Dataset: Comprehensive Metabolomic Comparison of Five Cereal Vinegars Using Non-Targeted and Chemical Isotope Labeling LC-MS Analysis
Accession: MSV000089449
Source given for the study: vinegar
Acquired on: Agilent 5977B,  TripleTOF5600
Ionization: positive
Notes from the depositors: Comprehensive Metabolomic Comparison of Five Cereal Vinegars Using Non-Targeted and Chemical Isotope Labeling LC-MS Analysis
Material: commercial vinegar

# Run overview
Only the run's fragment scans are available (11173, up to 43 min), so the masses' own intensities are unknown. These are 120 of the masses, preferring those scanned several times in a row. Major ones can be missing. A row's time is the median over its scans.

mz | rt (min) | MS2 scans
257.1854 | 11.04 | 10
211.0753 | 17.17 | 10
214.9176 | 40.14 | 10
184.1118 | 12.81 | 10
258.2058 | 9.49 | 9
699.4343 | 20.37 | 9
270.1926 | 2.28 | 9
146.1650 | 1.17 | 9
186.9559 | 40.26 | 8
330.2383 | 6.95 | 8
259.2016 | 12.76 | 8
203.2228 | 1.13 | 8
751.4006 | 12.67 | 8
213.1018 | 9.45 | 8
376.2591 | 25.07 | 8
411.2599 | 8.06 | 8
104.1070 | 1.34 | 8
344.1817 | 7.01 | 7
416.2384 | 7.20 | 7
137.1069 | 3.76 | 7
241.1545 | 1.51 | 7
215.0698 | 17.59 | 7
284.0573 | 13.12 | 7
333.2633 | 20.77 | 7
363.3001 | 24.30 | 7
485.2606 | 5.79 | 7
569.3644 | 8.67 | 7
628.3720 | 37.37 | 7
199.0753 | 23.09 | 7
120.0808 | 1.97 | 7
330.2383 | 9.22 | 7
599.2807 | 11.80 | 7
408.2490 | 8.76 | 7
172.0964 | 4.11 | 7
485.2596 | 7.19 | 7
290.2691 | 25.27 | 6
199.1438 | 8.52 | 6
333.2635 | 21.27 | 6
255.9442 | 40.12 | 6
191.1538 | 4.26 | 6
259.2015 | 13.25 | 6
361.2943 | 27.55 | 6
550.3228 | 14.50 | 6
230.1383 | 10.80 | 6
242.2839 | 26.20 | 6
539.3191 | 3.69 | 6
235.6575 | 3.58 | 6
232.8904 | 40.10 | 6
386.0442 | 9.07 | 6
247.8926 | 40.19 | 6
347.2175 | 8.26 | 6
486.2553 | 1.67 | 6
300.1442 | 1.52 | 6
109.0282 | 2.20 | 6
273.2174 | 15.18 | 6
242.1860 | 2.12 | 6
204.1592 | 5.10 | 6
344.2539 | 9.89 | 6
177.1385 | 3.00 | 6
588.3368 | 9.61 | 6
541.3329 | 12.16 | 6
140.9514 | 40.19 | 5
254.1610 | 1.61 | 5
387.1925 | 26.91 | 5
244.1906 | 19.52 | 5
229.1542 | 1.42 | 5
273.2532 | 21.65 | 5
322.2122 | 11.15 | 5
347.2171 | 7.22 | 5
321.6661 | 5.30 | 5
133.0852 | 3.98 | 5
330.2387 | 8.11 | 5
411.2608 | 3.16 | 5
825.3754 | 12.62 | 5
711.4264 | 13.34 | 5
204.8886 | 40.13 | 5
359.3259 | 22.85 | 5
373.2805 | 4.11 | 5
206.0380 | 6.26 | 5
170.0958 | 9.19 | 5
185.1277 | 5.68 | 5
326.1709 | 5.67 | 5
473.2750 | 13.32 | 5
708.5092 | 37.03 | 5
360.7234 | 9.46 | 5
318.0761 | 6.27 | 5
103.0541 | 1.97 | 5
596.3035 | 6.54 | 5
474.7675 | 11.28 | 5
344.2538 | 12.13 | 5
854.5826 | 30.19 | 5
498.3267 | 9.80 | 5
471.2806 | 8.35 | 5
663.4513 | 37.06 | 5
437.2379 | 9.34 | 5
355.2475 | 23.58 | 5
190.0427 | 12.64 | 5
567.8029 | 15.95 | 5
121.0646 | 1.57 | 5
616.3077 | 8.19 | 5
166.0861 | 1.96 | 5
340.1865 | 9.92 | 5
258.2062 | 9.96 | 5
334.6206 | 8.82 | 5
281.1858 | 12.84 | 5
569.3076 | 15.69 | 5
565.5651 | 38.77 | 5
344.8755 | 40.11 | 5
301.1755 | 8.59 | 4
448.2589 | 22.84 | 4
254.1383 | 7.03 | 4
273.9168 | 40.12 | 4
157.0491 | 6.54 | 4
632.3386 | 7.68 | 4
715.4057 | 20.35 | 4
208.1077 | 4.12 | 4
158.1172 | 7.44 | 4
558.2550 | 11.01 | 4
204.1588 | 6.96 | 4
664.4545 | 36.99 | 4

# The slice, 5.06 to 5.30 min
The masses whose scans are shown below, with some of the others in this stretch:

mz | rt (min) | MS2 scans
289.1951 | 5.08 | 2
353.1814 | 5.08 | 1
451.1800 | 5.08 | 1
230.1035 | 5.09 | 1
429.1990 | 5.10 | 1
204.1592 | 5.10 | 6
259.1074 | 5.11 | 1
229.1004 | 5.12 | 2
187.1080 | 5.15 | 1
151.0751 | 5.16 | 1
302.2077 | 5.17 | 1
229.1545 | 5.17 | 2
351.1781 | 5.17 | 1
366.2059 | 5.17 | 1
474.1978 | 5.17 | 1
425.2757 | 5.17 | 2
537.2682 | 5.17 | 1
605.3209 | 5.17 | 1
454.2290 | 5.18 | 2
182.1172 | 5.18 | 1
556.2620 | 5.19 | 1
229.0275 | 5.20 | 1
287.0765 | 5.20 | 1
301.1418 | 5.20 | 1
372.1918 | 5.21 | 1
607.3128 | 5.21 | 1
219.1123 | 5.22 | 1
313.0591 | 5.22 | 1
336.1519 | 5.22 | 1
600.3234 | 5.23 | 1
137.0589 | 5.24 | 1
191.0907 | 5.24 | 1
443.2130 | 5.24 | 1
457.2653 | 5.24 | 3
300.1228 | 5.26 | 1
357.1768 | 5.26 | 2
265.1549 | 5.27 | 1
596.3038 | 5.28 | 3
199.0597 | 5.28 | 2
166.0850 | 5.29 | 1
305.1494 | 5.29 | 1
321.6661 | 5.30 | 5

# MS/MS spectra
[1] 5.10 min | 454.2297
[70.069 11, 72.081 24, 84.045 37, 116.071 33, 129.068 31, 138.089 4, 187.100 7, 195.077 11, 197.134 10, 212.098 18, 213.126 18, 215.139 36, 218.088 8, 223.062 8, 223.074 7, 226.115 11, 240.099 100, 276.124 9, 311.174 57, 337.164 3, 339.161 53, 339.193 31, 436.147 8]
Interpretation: Ion C20H32N5O7+, likely [M+H]+ of C20H31N5O7; structure open.
Peak assignments: 72.081: C4H10N+ | 84.045: C4H6NO+ | 116.071: C5H10NO2+ | 195.077: C9H11N2O3+ | 213.126: C13H15N3+• | 215.139: C10H19N2O3+ | 218.088: C6H12N5O4+ | 226.115: C5H16N5O5+ | 276.124: C15H18NO4+ | 339.193: C17H27N2O5+
Candidates for C20H31N5O7 [M+H]+, with the chance of each: CC(C)C(NC(=O)C(CCC(N)=O)NC(=O)C1CCC(=O)N1)C(=O)N1CCCC1C(=O)O (in silico): 0.17 | not listed: 0.83

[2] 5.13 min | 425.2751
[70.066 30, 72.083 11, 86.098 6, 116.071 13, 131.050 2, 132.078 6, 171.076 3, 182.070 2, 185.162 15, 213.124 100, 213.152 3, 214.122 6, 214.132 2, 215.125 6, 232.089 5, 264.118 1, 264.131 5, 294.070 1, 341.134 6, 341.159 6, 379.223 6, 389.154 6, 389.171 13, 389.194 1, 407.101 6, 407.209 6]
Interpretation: Ion C21H37N4O5+, likely [M+H]+ of C21H36N4O5; structure open. Class: Polypeptides.
Peak assignments: 70.066: C4H8N+ | 86.098: C5H12N+ | 116.071: C5H10NO2+ | 132.078: C4H10N3O2+ | 213.124: C10H17N2O3+ | 214.122: C14H16NO+ | 379.223: C20H31N2O5+
Candidates for C21H36N4O5 [M+H]+, with the chance of each: CC(C)CC(N)C(=O)NC(C(=O)N1CCCC1C(=O)N1CCCC1C(=O)O)C(C)C: 0.23 | CCC(C)C(N)C(=O)NC(C(=O)N1CCCC1C(=O)N1CCCC1C(=O)O)C(C)C (in silico): 0.04 | not listed: 0.73

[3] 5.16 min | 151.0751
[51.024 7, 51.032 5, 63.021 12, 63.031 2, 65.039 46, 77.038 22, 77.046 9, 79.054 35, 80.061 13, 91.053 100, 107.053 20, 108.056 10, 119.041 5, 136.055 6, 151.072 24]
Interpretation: Composition C9H11O2+; not identified further.
Peak assignments: 51.024: C4H3+ | 65.039: C5H5+ | 77.038: C6H5+ | 79.054: C6H7+ | 91.053: C7H7+ | 108.056: C7H8O+•

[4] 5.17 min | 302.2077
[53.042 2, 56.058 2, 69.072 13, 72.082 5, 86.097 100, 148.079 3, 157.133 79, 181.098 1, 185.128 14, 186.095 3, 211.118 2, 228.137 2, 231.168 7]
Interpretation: [M+H]+ of C14H27N3O4; a weak lead is Ala-Ile-Val, CCC(C)C(NC(=O)C(C)N)C(=O)NC(C(=O)O)C(C)C or something close to it.
Peak assignments: 86.097: C5H12N+ | 157.133: C8H17N2O+ | 185.128: C9H17N2O2+

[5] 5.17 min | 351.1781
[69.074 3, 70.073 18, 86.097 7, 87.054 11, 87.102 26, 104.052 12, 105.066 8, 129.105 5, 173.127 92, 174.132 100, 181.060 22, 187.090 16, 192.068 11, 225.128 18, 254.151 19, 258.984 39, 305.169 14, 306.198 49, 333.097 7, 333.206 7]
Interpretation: Ion C14H28N3O5S+, likely [M+H]+ of C14H27N3O5S; structure open. The selected precursor is its M+1 isotope peak.

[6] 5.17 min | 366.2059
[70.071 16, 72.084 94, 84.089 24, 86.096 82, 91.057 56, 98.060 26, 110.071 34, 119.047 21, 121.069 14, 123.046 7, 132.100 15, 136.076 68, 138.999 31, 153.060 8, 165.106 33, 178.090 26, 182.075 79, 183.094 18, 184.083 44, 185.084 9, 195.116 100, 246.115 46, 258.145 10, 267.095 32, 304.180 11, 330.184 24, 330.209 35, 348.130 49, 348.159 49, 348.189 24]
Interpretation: Neutral losses: 2 H2O to 330.184. Fragments with one fitting formula: 86.096 C5H12N+. Often a marker: 86.096 (leucine or isoleucine immonium); isomers are possible.

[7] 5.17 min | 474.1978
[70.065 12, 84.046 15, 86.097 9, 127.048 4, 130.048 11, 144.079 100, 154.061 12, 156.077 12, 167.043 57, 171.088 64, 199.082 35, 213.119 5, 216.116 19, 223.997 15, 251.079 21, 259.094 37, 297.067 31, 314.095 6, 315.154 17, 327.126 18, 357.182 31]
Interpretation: Fragments with one fitting formula: 86.097 C5H12N+, 84.046 C4H6NO+, 70.065 C4H8N+. Often a marker: 84.046 (glutamate or glutamine fragment); isomers are possible.

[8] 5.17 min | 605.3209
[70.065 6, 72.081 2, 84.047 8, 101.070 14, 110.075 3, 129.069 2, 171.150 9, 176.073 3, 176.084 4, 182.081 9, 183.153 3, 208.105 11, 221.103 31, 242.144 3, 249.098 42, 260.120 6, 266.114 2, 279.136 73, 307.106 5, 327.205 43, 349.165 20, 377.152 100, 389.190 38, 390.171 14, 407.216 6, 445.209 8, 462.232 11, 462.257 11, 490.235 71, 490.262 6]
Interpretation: Fragments with one fitting formula: 171.150 C9H19N2O+, 101.070 C4H9N2O+, 70.065 C4H8N+.

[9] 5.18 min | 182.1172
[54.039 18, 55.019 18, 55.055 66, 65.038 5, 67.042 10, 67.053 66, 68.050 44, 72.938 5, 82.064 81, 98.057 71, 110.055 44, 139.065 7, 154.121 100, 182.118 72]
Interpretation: Fragments with one fitting formula: 68.050 C4H6N+, 55.055 C4H7+.

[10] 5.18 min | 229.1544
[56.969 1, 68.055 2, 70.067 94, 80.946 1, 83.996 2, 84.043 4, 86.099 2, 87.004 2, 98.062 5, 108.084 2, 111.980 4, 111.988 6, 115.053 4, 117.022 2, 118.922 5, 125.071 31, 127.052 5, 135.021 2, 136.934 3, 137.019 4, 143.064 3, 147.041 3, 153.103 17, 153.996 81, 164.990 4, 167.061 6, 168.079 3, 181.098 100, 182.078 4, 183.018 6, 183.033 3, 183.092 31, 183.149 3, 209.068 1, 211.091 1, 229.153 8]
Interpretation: Best ion formula, uncertain: C11H21N2O3+. Much of the strong signal is not assigned to this ion.

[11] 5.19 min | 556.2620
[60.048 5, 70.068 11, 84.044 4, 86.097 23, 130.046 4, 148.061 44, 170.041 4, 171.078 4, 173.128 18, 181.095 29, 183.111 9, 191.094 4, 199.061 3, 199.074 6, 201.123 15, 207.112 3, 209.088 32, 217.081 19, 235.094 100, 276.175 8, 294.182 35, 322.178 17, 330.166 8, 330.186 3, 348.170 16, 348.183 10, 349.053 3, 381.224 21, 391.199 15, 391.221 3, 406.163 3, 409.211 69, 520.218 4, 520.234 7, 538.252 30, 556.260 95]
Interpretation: Ion C24H38N5O10+, likely [M+H]+ of C24H37N5O10; structure open.
Peak assignments: 86.097: C5H12N+ | 171.078: C7H11N2O3+ | 173.128: C8H17N2O2+ | 201.123: C9H17N2O3+ | 209.088: C5H13N4O5+ | 235.094: C8H15N2O6+ | 276.175: C20H22N+ | 294.182: C15H24N3O3+ | 330.166: C14H24N3O6+ | 348.170: C21H22N3O2+ | 348.183: C19H26NO5+ | 381.224: C16H33N2O8+ | 538.252: C24H36N5O9+ | 556.260: C24H38N5O10+ (precursor)

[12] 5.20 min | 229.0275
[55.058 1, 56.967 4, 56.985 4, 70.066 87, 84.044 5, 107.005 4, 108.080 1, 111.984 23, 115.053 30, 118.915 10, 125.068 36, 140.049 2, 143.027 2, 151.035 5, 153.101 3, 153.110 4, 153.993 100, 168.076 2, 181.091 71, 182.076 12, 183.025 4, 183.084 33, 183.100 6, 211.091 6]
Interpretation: Best ion formula, uncertain: C8H9N2O4S+. This spectrum alone may not be enough to confirm it. Much of the strong signal is not assigned to this ion.

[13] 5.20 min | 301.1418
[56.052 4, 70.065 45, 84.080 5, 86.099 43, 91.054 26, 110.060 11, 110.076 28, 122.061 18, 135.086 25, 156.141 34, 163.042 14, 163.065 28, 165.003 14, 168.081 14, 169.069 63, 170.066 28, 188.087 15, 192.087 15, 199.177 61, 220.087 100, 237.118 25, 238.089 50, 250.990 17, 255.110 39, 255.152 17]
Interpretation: Fragments with one fitting formula: 122.061 C7H8NO+, 91.054 C7H7+, 70.065 C4H8N+. Often a marker: 91.054 (benzyl or tropylium), 70.065 (proline immonium); isomers are possible.

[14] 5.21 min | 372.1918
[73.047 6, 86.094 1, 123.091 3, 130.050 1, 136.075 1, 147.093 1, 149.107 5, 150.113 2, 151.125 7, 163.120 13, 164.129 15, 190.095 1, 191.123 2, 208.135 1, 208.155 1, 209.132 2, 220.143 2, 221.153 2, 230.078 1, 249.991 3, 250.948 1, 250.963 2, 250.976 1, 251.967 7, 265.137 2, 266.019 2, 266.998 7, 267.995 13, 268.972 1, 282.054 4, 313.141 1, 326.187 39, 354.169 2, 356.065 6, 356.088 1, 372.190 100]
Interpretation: Best ion formula, uncertain: C20H26N3O4+.
Peak assignments: 123.091: C7H11N2+ | 149.107: C9H13N2+ | 164.129: C7H18NO3+ | 209.132: C16H17+ | 221.153: C14H21O2+ | 326.187: C19H24N3O2+ | 372.190: C20H26N3O4+ (precursor)

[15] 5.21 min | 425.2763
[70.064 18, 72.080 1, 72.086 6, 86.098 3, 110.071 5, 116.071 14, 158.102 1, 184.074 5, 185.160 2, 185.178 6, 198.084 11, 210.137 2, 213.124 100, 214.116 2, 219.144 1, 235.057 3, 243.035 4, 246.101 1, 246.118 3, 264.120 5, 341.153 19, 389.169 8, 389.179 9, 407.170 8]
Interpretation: Best ion formula, uncertain: C21H37N4O5+.
Peak assignments: 70.064: C4H8N+ | 110.071: C5H8N3+ | 116.071: C5H10NO2+ | 213.124: C10H17N2O3+
Candidates for C21H36N4O5 [M+H]+, with the chance of each: CC(C)CC(N)C(=O)NC(C(=O)N1CCCC1C(=O)N1CCCC1C(=O)O)C(C)C: 0.16 | CC(C)CC(NC(=O)C(N)C(C)C)C(=O)N1CCCC1C(=O)N1CCCC1C(=O)O (in silico): 0.08 | CC(C)C(N)C(=O)N(C)C(C(=O)N1CCCC1C(=O)N1CCCC1C(=O)O)C(C)C: 0.06 | CCC(C)C(NC(=O)C(N)C(C)C)C(=O)N1CCCC1C(=O)N1CCCC1C(=O)O (in silico): 0.04 | CCC(C)C(N)C(=O)NC(C(=O)N1CCCC1C(=O)N1CCCC1C(=O)O)C(C)C (in silico): 0.03 | not listed: 0.63

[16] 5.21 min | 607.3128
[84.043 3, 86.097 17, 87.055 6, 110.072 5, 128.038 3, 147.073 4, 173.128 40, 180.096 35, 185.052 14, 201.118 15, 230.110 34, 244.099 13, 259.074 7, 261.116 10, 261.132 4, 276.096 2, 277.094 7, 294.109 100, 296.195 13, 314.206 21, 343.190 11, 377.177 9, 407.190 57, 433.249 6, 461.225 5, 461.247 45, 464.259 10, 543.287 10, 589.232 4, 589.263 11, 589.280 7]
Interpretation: Fragments with one fitting formula: 87.055 C3H7N2O+, 86.097 C5H12N+. Often a marker: 86.097 (leucine or isoleucine immonium); isomers are possible.

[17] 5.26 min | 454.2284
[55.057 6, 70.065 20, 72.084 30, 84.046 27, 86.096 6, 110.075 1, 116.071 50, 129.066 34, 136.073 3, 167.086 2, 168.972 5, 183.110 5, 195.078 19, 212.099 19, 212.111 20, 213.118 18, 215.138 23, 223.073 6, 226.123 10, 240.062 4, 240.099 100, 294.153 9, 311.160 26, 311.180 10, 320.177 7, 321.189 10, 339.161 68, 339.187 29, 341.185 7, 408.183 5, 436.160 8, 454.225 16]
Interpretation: Ion C20H32N5O7+, likely [M+H]+ of C20H31N5O7; structure open.
Peak assignments: 70.065: C4H8N+ | 86.096: C5H12N+ | 116.071: C5H10NO2+ | 129.066: C5H9N2O2+ | 183.110: C4H15N4O4+ | 195.078: C9H11N2O3+ | 215.138: C10H19N2O3+ | 223.073: C10H11N2O4+ | 226.123: C15H16NO+ | 240.062: C9H10N3O5+ | 240.099: C10H14N3O4+ | 311.160: C15H23N2O5+ | 339.187: C12H27N4O7+ | 454.225: C20H32N5O7+ (precursor)
Candidates for C20H31N5O7 [M+H]+, with the chance of each: CC(C)C(NC(=O)C(CCC(N)=O)NC(=O)C1CCC(=O)N1)C(=O)N1CCCC1C(=O)O (in silico): 0.17 | not listed: 0.83

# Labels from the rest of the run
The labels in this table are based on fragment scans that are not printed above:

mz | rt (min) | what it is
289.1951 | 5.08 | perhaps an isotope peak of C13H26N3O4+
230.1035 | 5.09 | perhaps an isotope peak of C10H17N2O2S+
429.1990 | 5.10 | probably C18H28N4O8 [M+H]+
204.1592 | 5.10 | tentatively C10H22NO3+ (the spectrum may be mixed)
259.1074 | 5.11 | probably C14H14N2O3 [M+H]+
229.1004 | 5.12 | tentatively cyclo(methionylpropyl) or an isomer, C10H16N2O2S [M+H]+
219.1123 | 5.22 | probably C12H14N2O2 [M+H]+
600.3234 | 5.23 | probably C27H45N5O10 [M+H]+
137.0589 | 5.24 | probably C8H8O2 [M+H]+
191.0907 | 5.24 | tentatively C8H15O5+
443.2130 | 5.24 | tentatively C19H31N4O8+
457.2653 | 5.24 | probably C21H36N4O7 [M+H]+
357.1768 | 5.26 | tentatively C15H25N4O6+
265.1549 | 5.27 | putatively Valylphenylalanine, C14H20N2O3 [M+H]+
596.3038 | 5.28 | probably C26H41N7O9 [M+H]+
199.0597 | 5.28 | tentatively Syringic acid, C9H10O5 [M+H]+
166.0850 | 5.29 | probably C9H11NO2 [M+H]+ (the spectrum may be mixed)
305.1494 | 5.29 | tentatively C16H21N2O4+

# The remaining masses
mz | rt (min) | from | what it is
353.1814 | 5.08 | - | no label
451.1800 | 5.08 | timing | probably [M+Na]+ of the molecule that gives 429.1990 (C18H28N4O8)
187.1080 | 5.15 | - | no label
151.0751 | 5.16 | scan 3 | C9H11O2+
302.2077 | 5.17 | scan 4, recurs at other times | tentatively Ala-Ile-Val or an isomer, C14H27N3O4 [M+H]+ (perhaps background, or a peak's tail)
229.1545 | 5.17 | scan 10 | tentatively C11H21N2O3+ (the spectrum may be mixed)
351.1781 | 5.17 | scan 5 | perhaps an isotope peak of C14H28N3O5S+
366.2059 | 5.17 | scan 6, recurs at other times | no label (perhaps background, or a peak's tail)
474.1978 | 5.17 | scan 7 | no label
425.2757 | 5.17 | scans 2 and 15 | probably C21H36N4O5 [M+H]+
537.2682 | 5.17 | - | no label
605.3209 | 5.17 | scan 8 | no label
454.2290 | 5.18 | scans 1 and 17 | probably C20H31N5O7 [M+H]+
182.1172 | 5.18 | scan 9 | no label
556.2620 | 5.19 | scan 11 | probably C24H37N5O10 [M+H]+
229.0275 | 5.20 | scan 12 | tentatively C8H9N2O4S+ (the spectrum may be mixed)
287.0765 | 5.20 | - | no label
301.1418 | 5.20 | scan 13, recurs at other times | no label (perhaps background, or a peak's tail)
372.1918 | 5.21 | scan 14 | tentatively C20H26N3O4+
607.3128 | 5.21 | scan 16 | no label
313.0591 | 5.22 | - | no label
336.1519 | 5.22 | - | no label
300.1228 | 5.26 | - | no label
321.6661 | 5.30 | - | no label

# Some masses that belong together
- At 5.10 min, 2 masses probably come from one molecule, C18H28N4O8: 429.1990 [M+H]+ and 451.1800 [M+Na]+.